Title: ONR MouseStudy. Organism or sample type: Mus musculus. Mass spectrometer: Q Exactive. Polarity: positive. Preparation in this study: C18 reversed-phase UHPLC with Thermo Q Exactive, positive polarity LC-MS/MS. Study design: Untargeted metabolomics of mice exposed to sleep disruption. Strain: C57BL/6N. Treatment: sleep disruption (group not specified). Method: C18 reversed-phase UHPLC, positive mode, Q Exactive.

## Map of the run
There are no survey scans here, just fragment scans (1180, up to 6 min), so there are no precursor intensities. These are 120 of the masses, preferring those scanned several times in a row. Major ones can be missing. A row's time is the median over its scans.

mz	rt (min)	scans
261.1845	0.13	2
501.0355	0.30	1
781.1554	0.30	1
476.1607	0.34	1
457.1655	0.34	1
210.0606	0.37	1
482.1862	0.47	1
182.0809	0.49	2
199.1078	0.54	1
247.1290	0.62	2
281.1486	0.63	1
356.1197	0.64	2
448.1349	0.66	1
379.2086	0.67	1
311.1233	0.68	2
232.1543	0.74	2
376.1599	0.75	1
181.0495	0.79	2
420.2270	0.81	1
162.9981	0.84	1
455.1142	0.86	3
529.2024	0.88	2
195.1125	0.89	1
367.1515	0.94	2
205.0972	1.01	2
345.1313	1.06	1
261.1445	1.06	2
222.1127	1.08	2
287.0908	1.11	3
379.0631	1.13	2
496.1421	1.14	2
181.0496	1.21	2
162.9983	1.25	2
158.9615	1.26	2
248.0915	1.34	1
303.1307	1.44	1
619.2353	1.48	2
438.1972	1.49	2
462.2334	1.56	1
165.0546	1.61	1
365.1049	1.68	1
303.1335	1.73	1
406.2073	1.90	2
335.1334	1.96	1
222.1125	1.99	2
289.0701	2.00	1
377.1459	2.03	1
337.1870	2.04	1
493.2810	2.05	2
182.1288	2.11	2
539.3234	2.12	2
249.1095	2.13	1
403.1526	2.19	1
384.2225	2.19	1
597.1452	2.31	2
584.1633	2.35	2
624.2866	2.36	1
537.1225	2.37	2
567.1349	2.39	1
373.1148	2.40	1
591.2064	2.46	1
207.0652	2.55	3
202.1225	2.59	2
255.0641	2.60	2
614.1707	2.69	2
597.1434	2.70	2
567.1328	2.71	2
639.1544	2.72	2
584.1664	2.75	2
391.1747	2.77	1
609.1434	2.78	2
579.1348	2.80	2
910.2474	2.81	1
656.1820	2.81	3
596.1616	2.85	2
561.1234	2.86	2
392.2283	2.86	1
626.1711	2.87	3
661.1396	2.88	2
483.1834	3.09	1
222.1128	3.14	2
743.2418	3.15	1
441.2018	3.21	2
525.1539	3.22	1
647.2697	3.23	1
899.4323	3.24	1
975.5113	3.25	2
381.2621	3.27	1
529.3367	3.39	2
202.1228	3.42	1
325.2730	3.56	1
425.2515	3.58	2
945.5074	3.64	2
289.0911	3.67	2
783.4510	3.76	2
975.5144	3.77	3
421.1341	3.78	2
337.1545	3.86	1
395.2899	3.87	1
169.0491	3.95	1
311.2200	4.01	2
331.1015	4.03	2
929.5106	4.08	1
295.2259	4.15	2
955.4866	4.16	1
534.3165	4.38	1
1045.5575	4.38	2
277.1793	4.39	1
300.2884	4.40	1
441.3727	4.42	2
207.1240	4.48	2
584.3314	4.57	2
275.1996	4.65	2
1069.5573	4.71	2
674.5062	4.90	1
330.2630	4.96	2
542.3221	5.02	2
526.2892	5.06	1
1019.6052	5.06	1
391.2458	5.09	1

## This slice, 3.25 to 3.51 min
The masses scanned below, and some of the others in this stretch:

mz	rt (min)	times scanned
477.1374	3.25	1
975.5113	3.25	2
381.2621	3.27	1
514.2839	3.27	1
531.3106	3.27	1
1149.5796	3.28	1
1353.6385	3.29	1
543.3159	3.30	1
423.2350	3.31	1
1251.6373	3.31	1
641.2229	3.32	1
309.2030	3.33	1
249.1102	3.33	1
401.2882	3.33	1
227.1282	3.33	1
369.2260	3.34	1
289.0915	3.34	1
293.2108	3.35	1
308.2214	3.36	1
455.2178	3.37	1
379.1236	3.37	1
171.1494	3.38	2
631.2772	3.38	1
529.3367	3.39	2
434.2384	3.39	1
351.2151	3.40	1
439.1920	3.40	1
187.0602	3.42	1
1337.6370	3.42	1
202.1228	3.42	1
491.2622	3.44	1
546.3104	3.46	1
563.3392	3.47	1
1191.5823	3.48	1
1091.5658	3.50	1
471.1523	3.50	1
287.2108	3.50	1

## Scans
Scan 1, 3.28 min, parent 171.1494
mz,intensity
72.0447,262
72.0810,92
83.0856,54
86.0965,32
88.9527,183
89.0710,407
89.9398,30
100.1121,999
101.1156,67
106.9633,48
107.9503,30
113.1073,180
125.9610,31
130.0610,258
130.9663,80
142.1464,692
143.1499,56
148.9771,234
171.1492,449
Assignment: C9H19N2O+; most likely C9H18N2O as [M+H]+. No structure assigned. (p = 0.89).
Structure candidates for C9H18N2O [M+H]+, most likely first:
  3-Cyclohexyl-1,1-dimethylurea, CN(C)C(=O)NC1CCCCC1: 0.32
  1-Cyclohexyl-3-ethylurea, CCNC(=O)NC1CCCCC1: 0.04
  other: 0.64
Fragment ions:
  171.1492 = precursor
  113.1073 = C6H13N2+ loss of C3H6O
  100.1121 = C6H14N+ loss of C3H5NO
  89.0710 = C3H9N2O+ loss of C6H10
  83.0856 = C6H11+ loss of C3H8N2O
  72.0810 = C4H10N+ loss of C5H9NO
  72.0447 = C3H6NO+ loss of C6H13N

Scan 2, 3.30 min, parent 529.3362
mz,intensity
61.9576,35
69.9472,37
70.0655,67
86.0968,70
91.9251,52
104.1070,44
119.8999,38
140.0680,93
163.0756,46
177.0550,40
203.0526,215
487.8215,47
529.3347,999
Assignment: Small ions: 104.1070 C5H14NO+, 86.0968 C5H12N+, 70.0655 C4H8N+. Commonly read as 104.1070 (choline), 86.0968 (leucine or isoleucine immonium), 70.0655 (proline immonium), though other structures fit.

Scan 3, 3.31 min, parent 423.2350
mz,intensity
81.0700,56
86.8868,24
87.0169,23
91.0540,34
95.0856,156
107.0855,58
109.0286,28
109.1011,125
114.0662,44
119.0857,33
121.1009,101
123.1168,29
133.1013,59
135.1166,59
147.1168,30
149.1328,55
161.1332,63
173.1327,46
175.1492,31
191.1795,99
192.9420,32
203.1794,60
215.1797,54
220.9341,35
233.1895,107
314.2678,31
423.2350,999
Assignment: Tentative composition C21H36NaO7+. (p = 0.58).
Fragment ions:
  423.2350 = precursor
  233.1895 = C16H25O+
  215.1797 = C16H23+
  203.1794 = C15H23+
  191.1795 = C14H23+
  173.1327 = C13H17+
  161.1332 = C12H17+
  149.1328 = C11H17+
  147.1168 = C11H15+
  135.1166 = C10H15+
  133.1013 = C10H13+
  123.1168 = C9H15+
  121.1009 = C9H13+
  119.0857 = C9H11+
  109.1011 = C8H13+
  109.0286 = C6H5O2+
  107.0855 = C8H11+
  95.0856 = C7H11+
  91.0540 = C7H7+
  81.0700 = C6H9+

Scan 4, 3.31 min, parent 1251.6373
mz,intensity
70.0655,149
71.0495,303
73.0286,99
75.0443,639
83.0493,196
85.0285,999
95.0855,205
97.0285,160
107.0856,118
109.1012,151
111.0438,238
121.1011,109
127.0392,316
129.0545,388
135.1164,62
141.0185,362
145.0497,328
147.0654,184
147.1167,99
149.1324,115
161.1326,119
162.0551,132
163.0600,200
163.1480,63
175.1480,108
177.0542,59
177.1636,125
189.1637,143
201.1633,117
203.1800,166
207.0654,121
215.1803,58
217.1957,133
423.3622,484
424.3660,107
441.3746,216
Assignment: Small ions: 163.1480 C12H19+, 161.1326 C12H17+, 149.1324 C11H17+, 147.1167 C11H15+, 141.0185 C6H5O4+, 135.1164 C10H15+, 127.0392 C6H7O3+, 121.1011 C9H13+, 109.1012 C8H13+, 107.0856 C8H11+, 97.0285 C5H5O2+, 95.0855 C7H11+, 85.0285 C4H5O2+, 83.0493 C5H7O+, 75.0443 C3H7O2+, 73.0286 C3H5O2+, 71.0495 C4H7O+, 70.0655 C4H8N+.

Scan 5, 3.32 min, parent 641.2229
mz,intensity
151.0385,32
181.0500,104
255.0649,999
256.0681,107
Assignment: Tentative composition C33H37O13+. A better scan would help confirm this. (p = 0.90).
Fragment ions:
  255.0649 = C15H11O4+
  181.0500 = C9H9O4+

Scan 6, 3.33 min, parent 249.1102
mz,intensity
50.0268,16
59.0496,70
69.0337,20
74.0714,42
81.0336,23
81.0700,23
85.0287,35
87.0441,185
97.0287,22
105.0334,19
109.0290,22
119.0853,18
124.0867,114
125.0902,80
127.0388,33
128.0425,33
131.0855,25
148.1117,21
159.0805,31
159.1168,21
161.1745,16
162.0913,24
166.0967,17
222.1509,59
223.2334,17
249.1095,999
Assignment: Tentative composition C12H18NaO4+. A better scan would help confirm this. (p = 0.75).
Fragment ions:
  249.1095 = precursor
  159.0805 = C11H11O+
  131.0855 = C10H11+
  127.0388 = C6H7O3+
  119.0853 = C9H11+
  109.0290 = C6H5O2+
  105.0334 = C7H5O+
  97.0287 = C5H5O2+
  87.0441 = C4H7O2+
  85.0287 = C4H5O2+
  81.0700 = C6H9+
  81.0336 = C5H5O+
  69.0337 = C4H5O+
  59.0496 = C3H7O+

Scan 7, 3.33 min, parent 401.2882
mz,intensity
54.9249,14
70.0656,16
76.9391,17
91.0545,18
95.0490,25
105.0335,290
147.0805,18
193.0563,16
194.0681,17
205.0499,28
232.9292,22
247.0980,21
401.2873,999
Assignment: Small ions: 91.0545 C7H7+, 70.0656 C4H8N+.

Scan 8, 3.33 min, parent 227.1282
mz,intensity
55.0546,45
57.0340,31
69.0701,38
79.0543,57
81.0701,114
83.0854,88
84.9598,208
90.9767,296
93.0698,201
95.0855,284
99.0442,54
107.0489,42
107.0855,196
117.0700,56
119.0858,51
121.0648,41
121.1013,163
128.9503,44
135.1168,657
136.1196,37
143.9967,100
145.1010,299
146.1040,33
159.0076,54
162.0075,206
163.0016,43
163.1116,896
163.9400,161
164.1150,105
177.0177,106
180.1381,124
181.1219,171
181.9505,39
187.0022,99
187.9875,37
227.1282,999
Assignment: C12H19O4+; most likely C12H18O4 as [M+H]+. No structure assigned. (p = 0.87).
Fragment ions:
  227.1282 = precursor
  181.1219 = C11H17O2+ loss of CH2O2
  163.1116 = C11H15O+ loss of CH2O2 + H2O
  145.1010 = C11H13+
  135.1168 = C10H15+ loss of C2H4O4
  121.1013 = C9H13+
  121.0648 = C8H9O+
  119.0858 = C9H11+
  117.0700 = C9H9+
  107.0855 = C8H11+
  107.0489 = C7H7O+
  99.0442 = C5H7O2+
  95.0855 = C7H11+
  93.0698 = C7H9+
  83.0854 = C6H11+
  81.0701 = C6H9+
  79.0543 = C6H7+
  69.0701 = C5H9+
  55.0546 = C4H7+

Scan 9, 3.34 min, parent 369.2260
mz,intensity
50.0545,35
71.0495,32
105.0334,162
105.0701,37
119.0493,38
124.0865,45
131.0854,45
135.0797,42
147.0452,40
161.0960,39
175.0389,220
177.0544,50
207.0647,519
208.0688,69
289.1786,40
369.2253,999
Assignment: Tentative composition C20H33O6+. This ion alone may not settle the call.

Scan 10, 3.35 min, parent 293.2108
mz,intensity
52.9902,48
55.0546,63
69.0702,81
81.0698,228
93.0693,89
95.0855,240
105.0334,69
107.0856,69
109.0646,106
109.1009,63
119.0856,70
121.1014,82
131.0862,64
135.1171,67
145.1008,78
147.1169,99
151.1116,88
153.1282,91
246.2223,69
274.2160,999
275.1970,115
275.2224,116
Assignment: Ion formula C18H29O3+; adduct and structure open.

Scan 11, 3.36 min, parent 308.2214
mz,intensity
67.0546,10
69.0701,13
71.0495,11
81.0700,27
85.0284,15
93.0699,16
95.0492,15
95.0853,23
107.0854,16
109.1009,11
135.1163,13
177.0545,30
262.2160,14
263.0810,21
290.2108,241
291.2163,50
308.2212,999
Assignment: Ion formula C18H30NO3+; adduct and structure open. (p = 0.99).
Fragment ions:
  308.2212 = precursor
  290.2108 = C18H28NO2+ loss of H2O
  262.2160 = C17H28NO+ loss of CH2O2
  135.1163 = C10H15+
  109.1009 = C8H13+
  107.0854 = C8H11+
  95.0853 = C7H11+
  95.0492 = C6H7O+
  93.0699 = C7H9+
  85.0284 = C4H5O2+
  81.0700 = C6H9+
  71.0495 = C4H7O+
  69.0701 = C5H9+
  67.0546 = C5H7+

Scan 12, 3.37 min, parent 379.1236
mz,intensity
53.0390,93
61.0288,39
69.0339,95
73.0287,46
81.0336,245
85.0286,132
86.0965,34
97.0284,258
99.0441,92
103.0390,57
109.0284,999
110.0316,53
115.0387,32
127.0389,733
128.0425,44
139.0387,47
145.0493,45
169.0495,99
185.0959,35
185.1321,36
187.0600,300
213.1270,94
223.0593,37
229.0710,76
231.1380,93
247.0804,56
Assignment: C15H23O11+; most likely C15H22O11 as [M+H]+. No structure assigned. (p = 0.84).
Fragment ions:
  247.0804 = C10H15O7+
  229.0710 = C10H13O6+
  187.0600 = C8H11O5+
  169.0495 = C8H9O4+
  145.0493 = C6H9O4+
  139.0387 = C7H7O3+
  127.0389 = C6H7O3+
  109.0284 = C6H5O2+
  103.0390 = C4H7O3+
  99.0441 = C5H7O2+
  97.0284 = C5H5O2+
  85.0286 = C4H5O2+
  81.0336 = C5H5O+
  73.0287 = C3H5O2+
  69.0339 = C4H5O+
  53.0390 = C4H5+

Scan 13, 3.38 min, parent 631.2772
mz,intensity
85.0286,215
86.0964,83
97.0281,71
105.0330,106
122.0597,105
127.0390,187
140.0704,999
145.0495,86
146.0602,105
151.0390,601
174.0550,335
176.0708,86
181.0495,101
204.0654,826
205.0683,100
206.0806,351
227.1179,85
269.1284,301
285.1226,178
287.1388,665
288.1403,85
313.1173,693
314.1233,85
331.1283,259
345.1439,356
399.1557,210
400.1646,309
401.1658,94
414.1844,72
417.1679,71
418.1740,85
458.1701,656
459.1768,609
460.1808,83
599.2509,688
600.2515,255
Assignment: Tentatively C=CC1=C(C)C(=Cc2[nH]c(C3c4[nH]c(CC5NC(=O)C(C)=C5CCO)c(C)c4C(=O)C3C(=O)OC)c(CCC(=O)O)c2C)NC1=O or a related isomer (C34H38N4O8, [M+H]+). (p = 0.52).
Structure candidates for C34H38N4O8 [M+H]+, most likely first:
  C=CC1=C(C)C(=Cc2[nH]c(C3c4[nH]c(CC5NC(=O)C(C)=C5CCO)c(C)c4C(=O)C3C(=O)OC)c(CCC(=O)O)c2C)NC1=O: 0.38
  C=CC1=C(C)C(c2[nH]c(C3c4[nH]c(Cc5[nH]c(C=O)c(C)c5CCO)c(C)c4C(=O)C3C(=O)OC)c(CCC(=O)O)c2C)NC1=O: 0.03
  other: 0.59
Fragment ions:
  599.2509 = C33H35N4O7+ loss of CH4O
  459.1768 = C23H27N2O8+
  458.1701 = C26H24N3O5+
  400.1646 = C24H22N3O3+
  399.1557 = C21H23N2O6+
  345.1439 = C18H21N2O5+
  331.1283 = C17H19N2O5+
  313.1173 = C17H17N2O4+
  287.1388 = C16H19N2O3+
  285.1226 = C16H17N2O3+
  269.1284 = C16H17N2O2+
  227.1179 = C14H15N2O+
  206.0806 = C11H12NO3+
  204.0654 = C11H10NO3+
  181.0495 = C9H9O4+
  176.0708 = C10H10NO2+
  174.0550 = C10H8NO2+
  151.0390 = C8H7O3+
  146.0602 = C9H8NO+
  145.0495 = C6H9O4+
  140.0704 = C7H10NO2+
  127.0390 = C6H7O3+
  122.0597 = C7H8NO+
  105.0330 = C7H5O+
  97.0281 = C5H5O2+
  86.0964 = C5H12N+
  85.0286 = C4H5O2+

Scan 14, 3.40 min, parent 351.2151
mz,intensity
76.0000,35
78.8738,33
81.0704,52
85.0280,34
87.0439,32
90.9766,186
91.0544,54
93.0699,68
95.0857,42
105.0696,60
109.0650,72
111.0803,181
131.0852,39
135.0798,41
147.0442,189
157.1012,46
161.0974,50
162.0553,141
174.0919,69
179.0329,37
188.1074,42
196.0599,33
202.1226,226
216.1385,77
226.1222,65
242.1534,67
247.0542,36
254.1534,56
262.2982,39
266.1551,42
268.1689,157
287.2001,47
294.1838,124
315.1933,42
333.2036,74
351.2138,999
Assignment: Mass differences fit H2O to 333.2036, 2 H2O to 315.1933, CH2O2 + H2O to 287.2001. Small ions: 157.1012 C12H13+, 131.0852 C10H11+, 109.0650 C7H9O+, 105.0696 C8H9+, 95.0857 C7H11+, 93.0699 C7H9+, 91.0544 C7H7+, 87.0439 C4H7O2+, 85.0280 C4H5O2+, 81.0704 C6H9+. Commonly read as 91.0544 (benzyl or tropylium), though other structures fit.

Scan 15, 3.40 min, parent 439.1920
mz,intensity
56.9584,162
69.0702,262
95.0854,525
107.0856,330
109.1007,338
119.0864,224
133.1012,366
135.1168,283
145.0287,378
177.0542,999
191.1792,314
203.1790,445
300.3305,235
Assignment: Small ions: 135.1168 C10H15+, 133.1012 C10H13+, 119.0864 C9H11+, 109.1007 C8H13+, 107.0856 C8H11+, 95.0854 C7H11+, 69.0702 C5H9+.

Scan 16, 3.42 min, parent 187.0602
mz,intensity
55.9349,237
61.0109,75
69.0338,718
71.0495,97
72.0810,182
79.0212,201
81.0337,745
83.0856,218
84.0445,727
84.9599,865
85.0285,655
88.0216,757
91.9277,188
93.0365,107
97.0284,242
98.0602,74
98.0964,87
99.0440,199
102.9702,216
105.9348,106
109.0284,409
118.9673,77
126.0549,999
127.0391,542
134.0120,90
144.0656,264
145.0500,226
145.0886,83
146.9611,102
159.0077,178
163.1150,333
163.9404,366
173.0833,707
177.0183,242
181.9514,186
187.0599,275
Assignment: Tentative composition C8H11O5+. The call may need more than this one scan. Much of the strong signal is not assigned to this ion.

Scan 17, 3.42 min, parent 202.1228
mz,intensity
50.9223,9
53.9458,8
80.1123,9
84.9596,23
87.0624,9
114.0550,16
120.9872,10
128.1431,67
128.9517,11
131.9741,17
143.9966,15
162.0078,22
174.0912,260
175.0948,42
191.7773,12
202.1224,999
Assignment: C13H16NO+; most likely C13H15NO as [M+H]+. No structure assigned. A better scan would help confirm this. (p = 0.84).
Structure candidates for C13H15NO [M+H]+, most likely first:
  4-ethoxy-3,8-dimethylquinoline, CCOc1c(C)cnc2c(C)cccc12: 0.19
  6-ethoxy-2,4-dimethylquinoline, CCOc1ccc2nc(C)cc(C)c2c1: 0.10
  2-ethoxy-4,8-dimethylquinoline, CCOc1cc(C)c2cccc(C)c2n1: 0.03
  other: 0.68
Fragment ions:
  202.1224 = precursor
  174.0912 = C11H12NO+ loss of C2H4

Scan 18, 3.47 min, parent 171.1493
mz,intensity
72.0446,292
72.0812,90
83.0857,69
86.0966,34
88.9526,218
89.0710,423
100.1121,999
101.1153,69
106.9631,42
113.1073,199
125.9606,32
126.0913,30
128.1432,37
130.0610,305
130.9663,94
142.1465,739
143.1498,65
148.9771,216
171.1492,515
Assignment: C9H19N2O+; most likely C9H18N2O as [M+H]+. No structure assigned. (p = 0.80).
Fragment ions:
  171.1492 = precursor
  113.1073 = C6H13N2+ loss of C3H6O
  100.1121 = C6H14N+ loss of C3H5NO
  89.0710 = C3H9N2O+ loss of C6H10
  83.0857 = C6H11+ loss of C3H8N2O
  72.0812 = C4H10N+ loss of C5H9NO
  72.0446 = C3H6NO+ loss of C6H13N

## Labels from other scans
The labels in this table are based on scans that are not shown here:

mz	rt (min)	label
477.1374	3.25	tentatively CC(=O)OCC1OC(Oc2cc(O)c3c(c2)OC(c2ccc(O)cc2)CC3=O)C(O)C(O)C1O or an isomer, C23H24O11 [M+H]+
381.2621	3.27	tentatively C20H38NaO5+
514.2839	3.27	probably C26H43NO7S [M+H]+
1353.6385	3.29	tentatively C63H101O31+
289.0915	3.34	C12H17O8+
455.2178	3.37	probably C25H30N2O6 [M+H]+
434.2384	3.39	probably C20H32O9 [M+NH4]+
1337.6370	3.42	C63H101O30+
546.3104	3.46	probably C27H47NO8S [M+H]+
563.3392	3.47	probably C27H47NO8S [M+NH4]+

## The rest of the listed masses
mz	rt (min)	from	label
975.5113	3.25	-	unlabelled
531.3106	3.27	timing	probably [M+NH4]+ of the molecule that gives 514.2839 (C26H43NO7S)
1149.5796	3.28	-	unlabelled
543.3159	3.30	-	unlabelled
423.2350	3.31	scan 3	tentatively C21H36NaO7+
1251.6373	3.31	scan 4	unlabelled
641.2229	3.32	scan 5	tentatively C33H37O13+
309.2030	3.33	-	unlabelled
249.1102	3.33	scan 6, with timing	probably [M+Na]+ of the molecule that gives 227.1282 (C12H18O4)
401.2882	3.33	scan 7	unlabelled
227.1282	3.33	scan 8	probably C12H18O4 [M+H]+
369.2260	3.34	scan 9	tentatively C20H33O6+
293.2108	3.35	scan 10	probably C18H29O3+
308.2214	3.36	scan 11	C18H30NO3+
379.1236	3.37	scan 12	probably C15H22O11 [M+H]+
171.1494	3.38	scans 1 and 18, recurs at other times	probably C9H18N2O [M+H]+ (perhaps background, or a peak's tail)
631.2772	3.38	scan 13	tentatively C=CC1=C(C)C(=Cc2[nH]c(C3c4[nH]c(CC5NC(=O)C(C)=C5CCO)c(C)c4C(=O)C3C(=O)OC)c(CCC(=O)O)c2C)NC1=O or an isomer, C34H38N4O8 [M+H]+
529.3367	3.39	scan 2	unlabelled
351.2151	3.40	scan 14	unlabelled
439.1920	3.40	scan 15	unlabelled
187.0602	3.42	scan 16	tentatively C8H11O5+ (the spectrum may be mixed)
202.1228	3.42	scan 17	probably C13H15NO [M+H]+
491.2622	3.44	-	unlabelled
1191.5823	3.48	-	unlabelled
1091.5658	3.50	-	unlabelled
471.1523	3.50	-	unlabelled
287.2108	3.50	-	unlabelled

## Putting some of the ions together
- At 3.27 min, 2 masses probably come from one molecule, C26H43NO7S: 514.2839 [M+H]+ and 531.3106 [M+NH4]+.
- At 3.33 min, 2 masses probably come from one molecule, C12H18O4: 227.1282 [M+H]+ and 249.1102 [M+Na]+.